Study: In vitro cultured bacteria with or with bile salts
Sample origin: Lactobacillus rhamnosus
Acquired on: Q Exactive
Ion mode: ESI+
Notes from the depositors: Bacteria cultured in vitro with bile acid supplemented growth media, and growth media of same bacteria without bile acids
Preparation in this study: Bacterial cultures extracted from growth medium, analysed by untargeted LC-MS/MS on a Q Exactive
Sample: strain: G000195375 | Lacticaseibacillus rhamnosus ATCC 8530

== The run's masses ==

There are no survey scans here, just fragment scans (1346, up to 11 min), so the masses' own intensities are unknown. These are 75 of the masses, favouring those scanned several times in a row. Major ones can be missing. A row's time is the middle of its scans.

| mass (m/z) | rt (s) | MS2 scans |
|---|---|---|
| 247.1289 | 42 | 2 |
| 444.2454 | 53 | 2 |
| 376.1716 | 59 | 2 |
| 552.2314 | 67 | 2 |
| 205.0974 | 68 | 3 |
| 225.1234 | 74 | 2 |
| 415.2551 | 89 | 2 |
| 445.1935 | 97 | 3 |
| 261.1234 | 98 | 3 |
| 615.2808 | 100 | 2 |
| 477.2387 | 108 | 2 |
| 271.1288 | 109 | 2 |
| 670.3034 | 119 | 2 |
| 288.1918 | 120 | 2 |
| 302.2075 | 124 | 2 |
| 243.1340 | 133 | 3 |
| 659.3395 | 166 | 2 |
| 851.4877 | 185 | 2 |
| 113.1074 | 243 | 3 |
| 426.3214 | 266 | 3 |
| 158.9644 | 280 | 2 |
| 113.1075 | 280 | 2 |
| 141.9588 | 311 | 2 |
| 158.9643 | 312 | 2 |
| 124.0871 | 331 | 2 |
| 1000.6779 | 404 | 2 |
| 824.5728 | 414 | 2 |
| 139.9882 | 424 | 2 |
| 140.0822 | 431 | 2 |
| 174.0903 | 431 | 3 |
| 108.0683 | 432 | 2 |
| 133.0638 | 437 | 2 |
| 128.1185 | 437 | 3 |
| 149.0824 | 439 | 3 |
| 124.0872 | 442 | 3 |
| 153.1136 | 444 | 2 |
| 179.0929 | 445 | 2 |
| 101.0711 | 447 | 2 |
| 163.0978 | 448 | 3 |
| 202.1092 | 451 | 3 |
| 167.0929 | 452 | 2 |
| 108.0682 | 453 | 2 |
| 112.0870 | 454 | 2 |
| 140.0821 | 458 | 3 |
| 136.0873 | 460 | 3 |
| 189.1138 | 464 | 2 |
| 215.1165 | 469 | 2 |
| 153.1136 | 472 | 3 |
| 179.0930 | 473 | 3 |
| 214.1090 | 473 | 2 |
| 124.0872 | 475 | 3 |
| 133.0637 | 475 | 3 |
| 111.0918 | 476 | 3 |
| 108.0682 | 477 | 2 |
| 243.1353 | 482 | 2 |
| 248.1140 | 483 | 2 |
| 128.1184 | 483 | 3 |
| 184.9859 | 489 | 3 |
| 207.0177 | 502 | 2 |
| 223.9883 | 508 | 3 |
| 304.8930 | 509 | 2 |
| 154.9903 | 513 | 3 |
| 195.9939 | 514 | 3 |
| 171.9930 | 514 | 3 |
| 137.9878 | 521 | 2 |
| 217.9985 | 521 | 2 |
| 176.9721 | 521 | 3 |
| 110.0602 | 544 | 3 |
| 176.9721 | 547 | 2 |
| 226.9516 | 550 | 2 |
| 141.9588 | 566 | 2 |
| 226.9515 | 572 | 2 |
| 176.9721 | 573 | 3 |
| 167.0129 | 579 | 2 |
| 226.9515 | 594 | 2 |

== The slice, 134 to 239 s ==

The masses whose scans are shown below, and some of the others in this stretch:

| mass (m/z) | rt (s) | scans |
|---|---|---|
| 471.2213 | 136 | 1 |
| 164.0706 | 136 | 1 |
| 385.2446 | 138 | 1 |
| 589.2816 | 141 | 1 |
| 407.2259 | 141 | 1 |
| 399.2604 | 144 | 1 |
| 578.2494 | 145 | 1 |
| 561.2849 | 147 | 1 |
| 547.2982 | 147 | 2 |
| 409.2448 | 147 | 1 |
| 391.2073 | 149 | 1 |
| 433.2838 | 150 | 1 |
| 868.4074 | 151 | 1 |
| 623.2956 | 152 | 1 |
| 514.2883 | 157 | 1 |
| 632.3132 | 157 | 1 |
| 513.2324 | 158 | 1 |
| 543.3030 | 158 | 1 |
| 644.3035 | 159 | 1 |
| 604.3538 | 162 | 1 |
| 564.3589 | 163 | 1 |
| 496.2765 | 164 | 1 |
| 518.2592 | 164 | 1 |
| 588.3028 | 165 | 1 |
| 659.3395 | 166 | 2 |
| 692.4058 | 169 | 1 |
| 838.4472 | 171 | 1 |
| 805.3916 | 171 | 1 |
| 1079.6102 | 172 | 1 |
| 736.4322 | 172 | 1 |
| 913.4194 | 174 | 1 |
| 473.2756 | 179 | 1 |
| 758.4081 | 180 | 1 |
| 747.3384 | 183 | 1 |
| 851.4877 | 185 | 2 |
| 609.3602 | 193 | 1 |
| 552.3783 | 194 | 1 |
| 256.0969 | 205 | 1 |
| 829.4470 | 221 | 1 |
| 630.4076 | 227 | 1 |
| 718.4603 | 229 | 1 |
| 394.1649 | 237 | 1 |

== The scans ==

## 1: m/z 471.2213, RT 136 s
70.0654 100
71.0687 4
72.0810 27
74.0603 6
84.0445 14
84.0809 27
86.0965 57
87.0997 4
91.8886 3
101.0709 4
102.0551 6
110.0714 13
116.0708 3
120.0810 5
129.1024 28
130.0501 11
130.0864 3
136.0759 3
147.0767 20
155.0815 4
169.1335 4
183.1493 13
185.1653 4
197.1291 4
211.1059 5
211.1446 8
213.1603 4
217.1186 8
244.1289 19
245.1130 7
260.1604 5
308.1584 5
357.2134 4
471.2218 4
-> Ion C22H32N4NaO6+, likely [M+Na]+ of C22H32N4O6; structure open. Class: Polypeptides. Another ion of the same compound would help confirm this.
Peak assignments: 70.0654 C4H8N+; 72.0810 C4H10N+; 74.0603 C3H8NO+; 84.0445 C4H6NO+; 84.0809 C5H10N+; 86.0965 C5H12N+; 102.0551 C4H8NO2+; 110.0714 C5H8N3+; 120.0810 C8H10N+; 129.1024 C6H13N2O+; 130.0501 C5H8NO3+; 147.0767 C5H11N2O3+; 155.0815 C7H11N2O2+; 183.1493 C10H19N2O+; 197.1291 C10H17N2O2+; 211.1059 C8H16N2NaO3+; 211.1446 C11H19N2O2+; 217.1186 C9H17N2O4+; 244.1289 C10H18N3O4+; 245.1130 C10H17N2O5+; 260.1604 C11H22N3O4+; 308.1584 C13H23N3NaO4+; 471.2218 C22H32N4NaO6+ precursor

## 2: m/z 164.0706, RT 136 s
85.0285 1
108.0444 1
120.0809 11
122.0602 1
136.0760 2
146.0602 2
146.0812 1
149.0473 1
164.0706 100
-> Ion C9H10NO2+, likely [M+H]+ of C9H9NO2; structure open.
Peak assignments: 85.0285 C4H5O2+ loss of C5H5N; 108.0444 C6H6NO+ loss of C3H4O; 120.0809 C8H10N+ loss of CO2; 122.0602 C7H8NO+ loss of C2H2O; 136.0760 C8H10NO+ loss of CO; 146.0602 C9H8NO+ loss of H2O; 164.0706 C9H10NO2+ precursor

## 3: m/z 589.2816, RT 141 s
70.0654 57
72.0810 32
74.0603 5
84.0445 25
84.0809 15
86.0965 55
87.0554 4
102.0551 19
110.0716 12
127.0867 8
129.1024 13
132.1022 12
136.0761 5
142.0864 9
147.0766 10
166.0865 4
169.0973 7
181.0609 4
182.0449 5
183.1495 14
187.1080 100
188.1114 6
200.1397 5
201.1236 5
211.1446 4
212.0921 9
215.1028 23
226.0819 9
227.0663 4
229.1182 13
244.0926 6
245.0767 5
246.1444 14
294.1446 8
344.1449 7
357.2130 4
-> Ion C24H41N6O11+, likely [M+H]+ of C24H40N6O11; structure open.
Peak assignments: 70.0654 C4H8N+; 72.0810 C4H10N+; 74.0603 C3H8NO+; 84.0445 C4H6NO+; 84.0809 C5H10N+; 86.0965 C5H12N+; 87.0554 C3H7N2O+; 102.0551 C4H8NO2+; 110.0716 C5H8N3+; 127.0867 C6H11N2O+; 129.1024 C6H13N2O+; 132.1022 C6H14NO2+; 136.0761 C8H10NO+; 142.0864 C7H12NO2+; 147.0766 C5H11N2O3+; 166.0865 C9H12NO2+; 169.0973 C8H13N2O2+; 181.0609 C8H9N2O3+; 182.0449 C8H8NO4+; 183.1495 C10H19N2O+; 187.1080 C8H15N2O3+; 200.1397 C9H18N3O2+; 201.1236 C9H17N2O3+; 211.1446 C11H19N2O2+; 212.0921 C10H14NO4+; 215.1028 C9H15N2O4+; 226.0819 C9H12N3O4+; 227.0663 C9H11N2O5+; 229.1182 C10H17N2O4+; 244.0926 C9H14N3O5+; 245.0767 C9H13N2O6+; 246.1444 C10H20N3O4+; 294.1446 C14H20N3O4+; 344.1449 C14H22N3O7+

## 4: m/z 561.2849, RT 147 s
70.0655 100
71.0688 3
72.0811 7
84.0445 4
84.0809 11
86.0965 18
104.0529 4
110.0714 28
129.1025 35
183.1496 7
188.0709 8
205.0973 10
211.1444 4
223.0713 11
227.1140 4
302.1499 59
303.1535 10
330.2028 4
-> Ion C27H41N6O5S+, likely [M+H]+ of C27H40N6O5S; structure open.
Candidates for C27H40N6O5S [M+H]+, with the chance of each: CSCCC(N)C(=O)NC(CCCCN)C(=O)N1CCCC1C(=O)NC(Cc1c[nH]c2ccccc12)C(=O)O (in silico) (19%); other (81%)
Peak assignments: 70.0655 C4H8N+; 72.0811 C4H10N+; 84.0809 C5H10N+; 86.0965 C5H12N+; 104.0529 C4H10NS+; 110.0714 C5H8N3+; 129.1025 C6H13N2O+; 183.1496 C10H19N2O+; 188.0709 C11H10NO2+; 205.0973 C11H13N2O2+; 211.1444 C11H19N2O2+; 223.0713 C10H11N2O4+; 227.1140 C9H15N4O3+; 330.2028 C15H28N3O5+

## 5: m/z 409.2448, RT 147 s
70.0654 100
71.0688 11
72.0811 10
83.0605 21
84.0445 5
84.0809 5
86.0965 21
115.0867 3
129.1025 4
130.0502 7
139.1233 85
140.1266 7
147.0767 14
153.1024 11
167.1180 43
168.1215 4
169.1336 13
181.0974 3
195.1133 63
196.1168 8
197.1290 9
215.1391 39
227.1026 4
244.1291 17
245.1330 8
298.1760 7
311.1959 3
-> Ion C20H33N4O5+, likely [M+H]+ of C20H32N4O5; structure open.
Candidates for C20H32N4O5 [M+H]+, with the chance of each: CC(C)C(NC(=O)C1CCCN1C(=O)C1CCCN1C(=O)C1CCCN1)C(=O)O (in silico) (8%); CC(C)C(NC(=O)C1CCCN1C(=O)C1CCCN1)C(=O)N1CCCC1C(=O)O (in silico) (5%); other (87%)
Peak assignments: 70.0654 C4H8N+; 72.0811 C4H10N+; 83.0605 C4H7N2+; 84.0445 C4H6NO+; 84.0809 C5H10N+; 86.0965 C5H12N+; 129.1025 C6H13N2O+; 130.0502 C5H8NO3+; 139.1233 C8H15N2+; 147.0767 C5H11N2O3+; 153.1024 C8H13N2O+; 167.1180 C9H15N2O+; 169.1336 C9H17N2O+; 195.1133 C10H15N2O2+; 197.1290 C10H17N2O2+; 215.1391 C10H19N2O3+; 227.1026 C10H15N2O4+; 244.1291 C10H18N3O4+; 298.1760 C14H24N3O4+

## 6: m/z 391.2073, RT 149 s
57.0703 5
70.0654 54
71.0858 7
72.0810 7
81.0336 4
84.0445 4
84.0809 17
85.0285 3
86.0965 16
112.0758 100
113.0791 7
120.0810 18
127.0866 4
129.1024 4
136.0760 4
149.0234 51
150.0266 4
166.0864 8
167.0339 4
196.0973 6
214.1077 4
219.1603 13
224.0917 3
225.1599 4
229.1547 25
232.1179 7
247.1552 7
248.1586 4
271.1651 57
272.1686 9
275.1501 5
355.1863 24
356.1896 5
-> Ion C17H31N2O8+, likely [M+H]+ of C17H30N2O8; structure open. Class: Carboxylic acids and derivatives.
Peak assignments: 57.0703 C4H9+; 70.0654 C4H8N+; 71.0858 C5H11+; 72.0810 C4H10N+; 81.0336 C5H5O+; 84.0445 C4H6NO+; 84.0809 C5H10N+; 86.0965 C5H12N+; 112.0758 C6H10NO+; 120.0810 C8H10N+; 129.1024 C6H13N2O+; 136.0760 C8H10NO+; 149.0234 C8H5O3+; 166.0864 C9H12NO2+; 167.0339 C8H7O4+; 196.0973 C10H14NO3+; 214.1077 C10H16NO4+; 229.1547 C11H21N2O3+; 232.1179 C10H18NO5+; 247.1552 C12H23O5+; 271.1651 C13H23N2O4+; 275.1501 C13H23O6+; 355.1863 C17H27N2O6+ loss of 2 H2O

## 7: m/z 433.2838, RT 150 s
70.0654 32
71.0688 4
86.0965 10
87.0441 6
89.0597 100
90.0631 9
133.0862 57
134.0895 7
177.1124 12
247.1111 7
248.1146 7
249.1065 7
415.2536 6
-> Ion formula C18H42NO10+; adduct and structure open. Class: Organooxygen compounds. The selected precursor is its M+1 isotope peak.

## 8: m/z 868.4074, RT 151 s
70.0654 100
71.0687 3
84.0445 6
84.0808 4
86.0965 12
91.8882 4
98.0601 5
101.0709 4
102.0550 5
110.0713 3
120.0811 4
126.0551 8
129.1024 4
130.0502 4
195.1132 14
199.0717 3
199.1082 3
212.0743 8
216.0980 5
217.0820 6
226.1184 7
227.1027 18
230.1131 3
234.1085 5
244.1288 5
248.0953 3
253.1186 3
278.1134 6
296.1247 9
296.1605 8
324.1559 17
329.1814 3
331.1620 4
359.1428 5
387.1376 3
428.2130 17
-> Ion formula C37H58N9O15+; adduct and structure open.
Peak assignments: 70.0654 C4H8N+; 84.0445 C4H6NO+; 86.0965 C5H12N+; 98.0601 C5H8NO+; 102.0550 C4H8NO2+; 120.0811 C8H10N+; 126.0551 C6H8NO2+; 195.1132 C10H15N2O2+; 216.0980 C8H14N3O4+; 217.0820 C8H13N2O5+; 226.1184 C10H16N3O3+; 227.1027 C10H15N2O4+; 234.1085 C8H16N3O5+; 244.1288 C10H18N3O4+; 278.1134 C13H16N3O4+; 296.1247 C13H18N3O5+; 296.1605 C14H22N3O4+; 324.1559 C15H22N3O5+

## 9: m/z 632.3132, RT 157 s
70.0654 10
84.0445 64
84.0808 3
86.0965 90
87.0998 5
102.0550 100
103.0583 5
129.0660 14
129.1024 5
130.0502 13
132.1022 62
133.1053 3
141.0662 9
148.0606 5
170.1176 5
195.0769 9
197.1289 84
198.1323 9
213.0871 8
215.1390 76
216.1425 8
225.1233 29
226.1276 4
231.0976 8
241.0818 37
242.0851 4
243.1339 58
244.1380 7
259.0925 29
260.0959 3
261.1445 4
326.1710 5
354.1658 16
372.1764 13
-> Ion C27H46N5O12+, likely [M+H]+ of C27H45N5O12; structure open.
Peak assignments: 70.0654 C4H8N+; 84.0445 C4H6NO+; 86.0965 C5H12N+; 102.0550 C4H8NO2+; 129.0660 C5H9N2O2+; 129.1024 C6H13N2O+; 130.0502 C5H8NO3+; 132.1022 C6H14NO2+; 141.0662 C6H9N2O2+; 148.0606 C5H10NO4+; 170.1176 C9H16NO2+; 195.0769 C9H11N2O3+; 197.1289 C10H17N2O2+; 213.0871 C9H13N2O4+; 215.1390 C10H19N2O3+; 225.1233 C11H17N2O3+; 231.0976 C9H15N2O5+; 241.0818 C10H13N2O5+; 243.1339 C11H19N2O4+; 259.0925 C10H15N2O6+; 261.1445 C11H21N2O5+; 326.1710 C15H24N3O5+; 354.1658 C16H24N3O6+; 372.1764 C16H26N3O7+

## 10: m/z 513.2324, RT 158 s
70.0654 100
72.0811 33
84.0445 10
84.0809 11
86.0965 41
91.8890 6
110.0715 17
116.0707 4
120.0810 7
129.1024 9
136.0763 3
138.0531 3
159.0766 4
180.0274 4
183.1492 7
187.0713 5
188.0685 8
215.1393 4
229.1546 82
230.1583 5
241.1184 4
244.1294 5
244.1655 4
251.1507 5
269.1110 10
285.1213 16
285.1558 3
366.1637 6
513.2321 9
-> Ion C24H34N4NaO7+, likely [M+Na]+ of C24H34N4O7; structure open. Class: Carboxylic acids and derivatives. Another ion of the same compound would help confirm this.
Peak assignments: 70.0654 C4H8N+; 72.0811 C4H10N+; 84.0445 C4H6NO+; 84.0809 C5H10N+; 86.0965 C5H12N+; 110.0715 C5H8N3+; 116.0707 C5H10NO2+; 120.0810 C8H10N+; 129.1024 C6H13N2O+; 159.0766 C6H11N2O3+; 183.1492 C10H19N2O+; 187.0713 C7H11N2O4+; 188.0685 C9H11NNaO2+; 229.1546 C11H21N2O3+; 244.1294 C10H18N3O4+; 251.1507 C12H19N4O2+; 269.1110 C10H18N2NaO5+; 285.1213 C14H18N2NaO3+; 366.1637 C15H25N3NaO6+; 513.2321 C24H34N4NaO7+ precursor

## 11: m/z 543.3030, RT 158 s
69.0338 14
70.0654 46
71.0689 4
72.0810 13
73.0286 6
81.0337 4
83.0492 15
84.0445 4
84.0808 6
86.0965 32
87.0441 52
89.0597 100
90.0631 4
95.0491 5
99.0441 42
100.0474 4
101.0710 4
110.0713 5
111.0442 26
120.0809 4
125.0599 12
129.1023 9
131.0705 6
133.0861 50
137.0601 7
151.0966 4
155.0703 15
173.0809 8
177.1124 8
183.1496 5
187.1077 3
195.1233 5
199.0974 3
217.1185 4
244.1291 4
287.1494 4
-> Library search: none. Tentative formulas, best first: C25H43N4O9+ 0.22. By mass alone: 173.0809 C8H13O4+, 155.0703 C8H11O3+, 137.0601 C8H9O2+, 133.0861 C6H13O3+, 131.0705 C6H11O3+, 129.1023 C6H13N2O+, 125.0599 C7H9O2+, 111.0442 C6H7O2+, 110.0713 C5H8N3+, 99.0441 C5H7O2+, 89.0597 C4H9O2+, 87.0441 C4H7O2+, 86.0965 C5H12N+, 84.0808 C5H10N+, 83.0492 C5H7O+, 73.0286 C3H5O2+, 72.0810 C4H10N+, 70.0654 C4H8N+, 69.0338 C4H5O+. Often a marker: 133.0861 (polyethylene glycol unit), 89.0597 (polyethylene glycol unit), 86.0965 (leucine or isoleucine immonium); isomers are possible.

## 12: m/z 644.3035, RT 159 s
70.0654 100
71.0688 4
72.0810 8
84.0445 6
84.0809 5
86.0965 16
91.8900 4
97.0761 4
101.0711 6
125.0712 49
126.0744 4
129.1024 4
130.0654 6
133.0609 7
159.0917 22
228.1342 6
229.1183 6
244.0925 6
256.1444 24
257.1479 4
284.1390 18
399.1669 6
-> Ion C30H42N7O9+, likely [M+H]+ of C30H41N7O9; structure open.
Candidates for C30H41N7O9 [M+H]+, with the chance of each: CC(C)C(NC(=O)C(CCC(N)=O)NC(=O)C(CC(=O)O)NC(=O)C(Cc1c[nH]c2ccccc12)NC(=O)C1CCCN1)C(=O)O (in silico) (19%); other (81%)
Peak assignments: 70.0654 C4H8N+; 72.0810 C4H10N+; 84.0445 C4H6NO+; 84.0809 C5H10N+; 86.0965 C5H12N+; 97.0761 C5H9N2+; 101.0711 C4H9N2O+; 125.0712 C6H9N2O+; 130.0654 C9H8N+; 133.0609 C4H9N2O3+; 159.0917 C10H11N2+; 228.1342 C10H18N3O3+; 229.1183 C10H17N2O4+; 244.0925 C9H14N3O5+; 256.1444 C15H18N3O+; 284.1390 C16H18N3O2+; 399.1669 C20H23N4O5+

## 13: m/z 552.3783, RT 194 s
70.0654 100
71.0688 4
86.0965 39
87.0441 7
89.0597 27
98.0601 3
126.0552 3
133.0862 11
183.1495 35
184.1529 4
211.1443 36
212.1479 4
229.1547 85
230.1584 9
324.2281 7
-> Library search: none. Formula: undetermined. By mass alone: 133.0862 C6H13O3+, 89.0597 C4H9O2+, 87.0441 C4H7O2+, 86.0965 C5H12N+, 70.0654 C4H8N+. Often a marker: 89.0597 (polyethylene glycol unit), 86.0965 (leucine or isoleucine immonium), 70.0654 (proline immonium); isomers are possible.

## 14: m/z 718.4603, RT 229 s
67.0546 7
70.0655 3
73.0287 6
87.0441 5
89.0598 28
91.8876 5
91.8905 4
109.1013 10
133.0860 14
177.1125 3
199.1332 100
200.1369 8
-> Ion C33H68NO15+, likely [M+NH4]+ of C33H64O15; structure open.
Peak assignments: 67.0546 C5H7+; 73.0287 C3H5O2+; 87.0441 C4H7O2+; 89.0598 C4H9O2+; 109.1013 C8H13+; 133.0860 C6H13O3+; 199.1332 C11H19O3+

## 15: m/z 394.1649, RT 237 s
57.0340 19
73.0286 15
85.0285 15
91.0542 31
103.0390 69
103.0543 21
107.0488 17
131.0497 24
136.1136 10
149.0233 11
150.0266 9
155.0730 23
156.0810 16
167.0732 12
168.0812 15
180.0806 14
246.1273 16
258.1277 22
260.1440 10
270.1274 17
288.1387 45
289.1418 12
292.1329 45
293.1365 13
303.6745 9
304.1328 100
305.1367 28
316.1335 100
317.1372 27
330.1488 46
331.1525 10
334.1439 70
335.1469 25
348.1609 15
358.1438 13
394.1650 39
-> Ion C23H24NO5+, likely [M+H]+ of C23H23NO5; structure open.
Peak assignments: 57.0340 C3H5O+; 73.0286 C3H5O2+; 85.0285 C4H5O2+; 91.0542 C7H7+; 103.0390 C4H7O3+; 103.0543 C8H7+; 107.0488 C7H7O+; 131.0497 C9H7O+; 149.0233 C8H5O3+; 155.0730 C11H9N+•; 156.0810 C11H10N+; 167.0732 C12H9N+•; 168.0812 C12H10N+; 180.0806 C13H10N+; 246.1273 C18H16N+; 258.1277 C19H16N+; 260.1440 C19H18N+; 270.1274 C20H16N+; 288.1387 C20H18NO+; 292.1329 C19H18NO2+; 304.1328 C20H18NO2+ loss of C3H6O3; 316.1335 C21H18NO2+ loss of C2H6O3; 330.1488 C22H20NO2+ loss of CH2O2 + H2O; 334.1439 C21H20NO3+ loss of C2H4O2; 358.1438 C23H20NO3+ loss of 2 H2O; 394.1650 C23H24NO5+ precursor

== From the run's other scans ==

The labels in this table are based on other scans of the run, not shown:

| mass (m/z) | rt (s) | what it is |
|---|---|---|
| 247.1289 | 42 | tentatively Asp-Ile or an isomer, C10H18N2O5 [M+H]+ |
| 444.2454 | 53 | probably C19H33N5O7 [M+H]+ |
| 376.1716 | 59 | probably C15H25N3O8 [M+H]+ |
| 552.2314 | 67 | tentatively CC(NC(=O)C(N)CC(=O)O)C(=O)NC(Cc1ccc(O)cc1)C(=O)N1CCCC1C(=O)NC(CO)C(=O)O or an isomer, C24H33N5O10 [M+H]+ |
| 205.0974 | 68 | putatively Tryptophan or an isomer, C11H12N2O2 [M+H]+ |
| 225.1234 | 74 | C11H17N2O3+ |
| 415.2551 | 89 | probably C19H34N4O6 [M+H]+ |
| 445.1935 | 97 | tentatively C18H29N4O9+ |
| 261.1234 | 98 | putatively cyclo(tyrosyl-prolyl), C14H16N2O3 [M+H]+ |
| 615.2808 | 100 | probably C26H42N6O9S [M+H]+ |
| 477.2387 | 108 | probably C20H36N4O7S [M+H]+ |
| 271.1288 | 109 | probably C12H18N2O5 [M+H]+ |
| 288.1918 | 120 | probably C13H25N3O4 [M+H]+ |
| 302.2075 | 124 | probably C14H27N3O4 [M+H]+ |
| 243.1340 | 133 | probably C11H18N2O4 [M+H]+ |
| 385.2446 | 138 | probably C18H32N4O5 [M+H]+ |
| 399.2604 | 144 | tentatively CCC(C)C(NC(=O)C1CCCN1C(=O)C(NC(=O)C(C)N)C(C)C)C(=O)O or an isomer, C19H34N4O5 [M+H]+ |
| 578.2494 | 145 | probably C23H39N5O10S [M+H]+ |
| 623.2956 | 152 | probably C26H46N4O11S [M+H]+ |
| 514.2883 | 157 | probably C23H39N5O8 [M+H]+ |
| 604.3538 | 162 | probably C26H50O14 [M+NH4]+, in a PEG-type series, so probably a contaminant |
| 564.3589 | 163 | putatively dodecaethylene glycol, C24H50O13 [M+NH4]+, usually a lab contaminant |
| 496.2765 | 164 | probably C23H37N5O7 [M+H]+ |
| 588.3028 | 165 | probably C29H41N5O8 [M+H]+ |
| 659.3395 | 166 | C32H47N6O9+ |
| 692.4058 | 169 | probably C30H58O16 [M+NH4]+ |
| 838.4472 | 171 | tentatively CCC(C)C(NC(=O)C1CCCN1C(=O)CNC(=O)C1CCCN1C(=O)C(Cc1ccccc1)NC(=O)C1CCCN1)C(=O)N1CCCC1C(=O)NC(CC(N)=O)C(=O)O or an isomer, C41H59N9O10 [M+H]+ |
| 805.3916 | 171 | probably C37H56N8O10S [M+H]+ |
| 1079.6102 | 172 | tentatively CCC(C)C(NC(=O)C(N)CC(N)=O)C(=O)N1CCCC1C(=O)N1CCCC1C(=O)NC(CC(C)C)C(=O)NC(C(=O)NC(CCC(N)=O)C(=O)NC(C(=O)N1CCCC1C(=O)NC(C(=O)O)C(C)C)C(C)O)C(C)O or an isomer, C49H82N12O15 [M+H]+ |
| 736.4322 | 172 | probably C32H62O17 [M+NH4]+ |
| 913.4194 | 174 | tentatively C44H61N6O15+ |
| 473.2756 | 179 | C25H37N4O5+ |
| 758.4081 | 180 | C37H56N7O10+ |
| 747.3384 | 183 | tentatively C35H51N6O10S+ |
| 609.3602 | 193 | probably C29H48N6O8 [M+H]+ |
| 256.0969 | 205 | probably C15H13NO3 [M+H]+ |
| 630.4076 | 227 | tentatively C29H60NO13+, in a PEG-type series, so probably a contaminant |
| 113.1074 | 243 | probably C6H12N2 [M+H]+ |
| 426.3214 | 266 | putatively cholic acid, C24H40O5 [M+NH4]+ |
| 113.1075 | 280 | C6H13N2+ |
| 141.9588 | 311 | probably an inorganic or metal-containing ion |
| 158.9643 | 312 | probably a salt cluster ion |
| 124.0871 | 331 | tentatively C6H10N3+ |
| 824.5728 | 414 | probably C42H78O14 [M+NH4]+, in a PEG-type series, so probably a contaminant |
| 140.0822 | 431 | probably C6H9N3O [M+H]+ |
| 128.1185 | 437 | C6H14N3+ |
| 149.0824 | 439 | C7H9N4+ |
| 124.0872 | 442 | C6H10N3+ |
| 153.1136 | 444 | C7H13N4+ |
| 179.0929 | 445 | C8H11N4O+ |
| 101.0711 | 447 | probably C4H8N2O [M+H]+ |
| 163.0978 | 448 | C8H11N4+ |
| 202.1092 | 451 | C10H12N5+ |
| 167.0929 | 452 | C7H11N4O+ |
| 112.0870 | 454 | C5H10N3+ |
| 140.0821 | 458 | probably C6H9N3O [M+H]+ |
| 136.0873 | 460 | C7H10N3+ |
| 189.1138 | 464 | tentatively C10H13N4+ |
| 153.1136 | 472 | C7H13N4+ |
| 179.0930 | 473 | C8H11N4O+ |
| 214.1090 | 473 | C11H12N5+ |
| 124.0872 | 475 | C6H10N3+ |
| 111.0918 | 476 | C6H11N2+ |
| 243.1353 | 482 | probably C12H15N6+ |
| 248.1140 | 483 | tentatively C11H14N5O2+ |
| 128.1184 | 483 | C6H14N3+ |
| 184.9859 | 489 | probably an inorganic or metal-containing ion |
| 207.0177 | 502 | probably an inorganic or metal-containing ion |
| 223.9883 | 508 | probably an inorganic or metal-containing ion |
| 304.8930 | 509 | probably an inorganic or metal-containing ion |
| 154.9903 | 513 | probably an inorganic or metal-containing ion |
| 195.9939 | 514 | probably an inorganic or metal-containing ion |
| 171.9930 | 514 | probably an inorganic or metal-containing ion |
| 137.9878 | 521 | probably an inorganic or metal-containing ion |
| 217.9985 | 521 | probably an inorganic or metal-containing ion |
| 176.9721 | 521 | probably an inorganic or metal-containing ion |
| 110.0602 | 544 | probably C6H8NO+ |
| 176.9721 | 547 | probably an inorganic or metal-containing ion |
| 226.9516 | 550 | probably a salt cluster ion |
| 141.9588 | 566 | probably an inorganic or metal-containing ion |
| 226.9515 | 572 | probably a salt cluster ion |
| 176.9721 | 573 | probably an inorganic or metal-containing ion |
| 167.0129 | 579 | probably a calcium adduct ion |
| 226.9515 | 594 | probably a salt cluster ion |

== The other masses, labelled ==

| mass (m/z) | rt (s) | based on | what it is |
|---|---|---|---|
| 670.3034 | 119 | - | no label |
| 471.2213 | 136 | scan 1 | probably C22H32N4O6 [M+Na]+ |
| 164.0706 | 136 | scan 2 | probably C9H9NO2 [M+H]+ |
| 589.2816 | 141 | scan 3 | probably C24H40N6O11 [M+H]+ |
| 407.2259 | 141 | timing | probably [M+Na]+ of the molecule that gives 385.2446 (C18H32N4O5) |
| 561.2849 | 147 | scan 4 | probably C27H40N6O5S [M+H]+ |
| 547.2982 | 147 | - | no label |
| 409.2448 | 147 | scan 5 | probably C20H32N4O5 [M+H]+ |
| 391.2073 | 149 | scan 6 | probably C17H30N2O8 [M+H]+ |
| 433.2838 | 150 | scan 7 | perhaps an isotope peak of C18H42NO10+ |
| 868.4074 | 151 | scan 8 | C37H58N9O15+ |
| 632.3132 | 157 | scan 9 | probably C27H45N5O12 [M+H]+ |
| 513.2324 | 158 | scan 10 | probably C24H34N4O7 [M+Na]+ |
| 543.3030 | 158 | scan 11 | no label |
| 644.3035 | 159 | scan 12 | probably C30H41N7O9 [M+H]+ |
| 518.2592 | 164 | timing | probably [M+Na]+ of the molecule that gives 496.2765 (C23H37N5O7) |
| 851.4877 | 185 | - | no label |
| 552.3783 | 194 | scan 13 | no label |
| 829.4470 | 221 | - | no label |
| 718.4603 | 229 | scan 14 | probably C33H64O15 [M+NH4]+, in a PEG-type series, so probably a contaminant |
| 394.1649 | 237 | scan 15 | probably C23H23NO5 [M+H]+ |
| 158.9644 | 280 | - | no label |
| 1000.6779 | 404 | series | probably a PEG-type polymer or detergent, in a series 44.026 Da apart in neutral mass |
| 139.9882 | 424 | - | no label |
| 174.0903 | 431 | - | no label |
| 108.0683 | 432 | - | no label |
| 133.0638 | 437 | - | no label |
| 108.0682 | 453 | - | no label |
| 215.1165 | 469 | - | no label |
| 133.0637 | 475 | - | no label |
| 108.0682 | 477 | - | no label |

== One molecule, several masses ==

- At 138 s, 2 masses probably come from one molecule, C18H32N4O5: 385.2446 [M+H]+ and 407.2259 [M+Na]+.
- At 164 s, 2 masses probably come from one molecule, C23H37N5O7: 496.2765 [M+H]+ and 518.2592 [M+Na]+.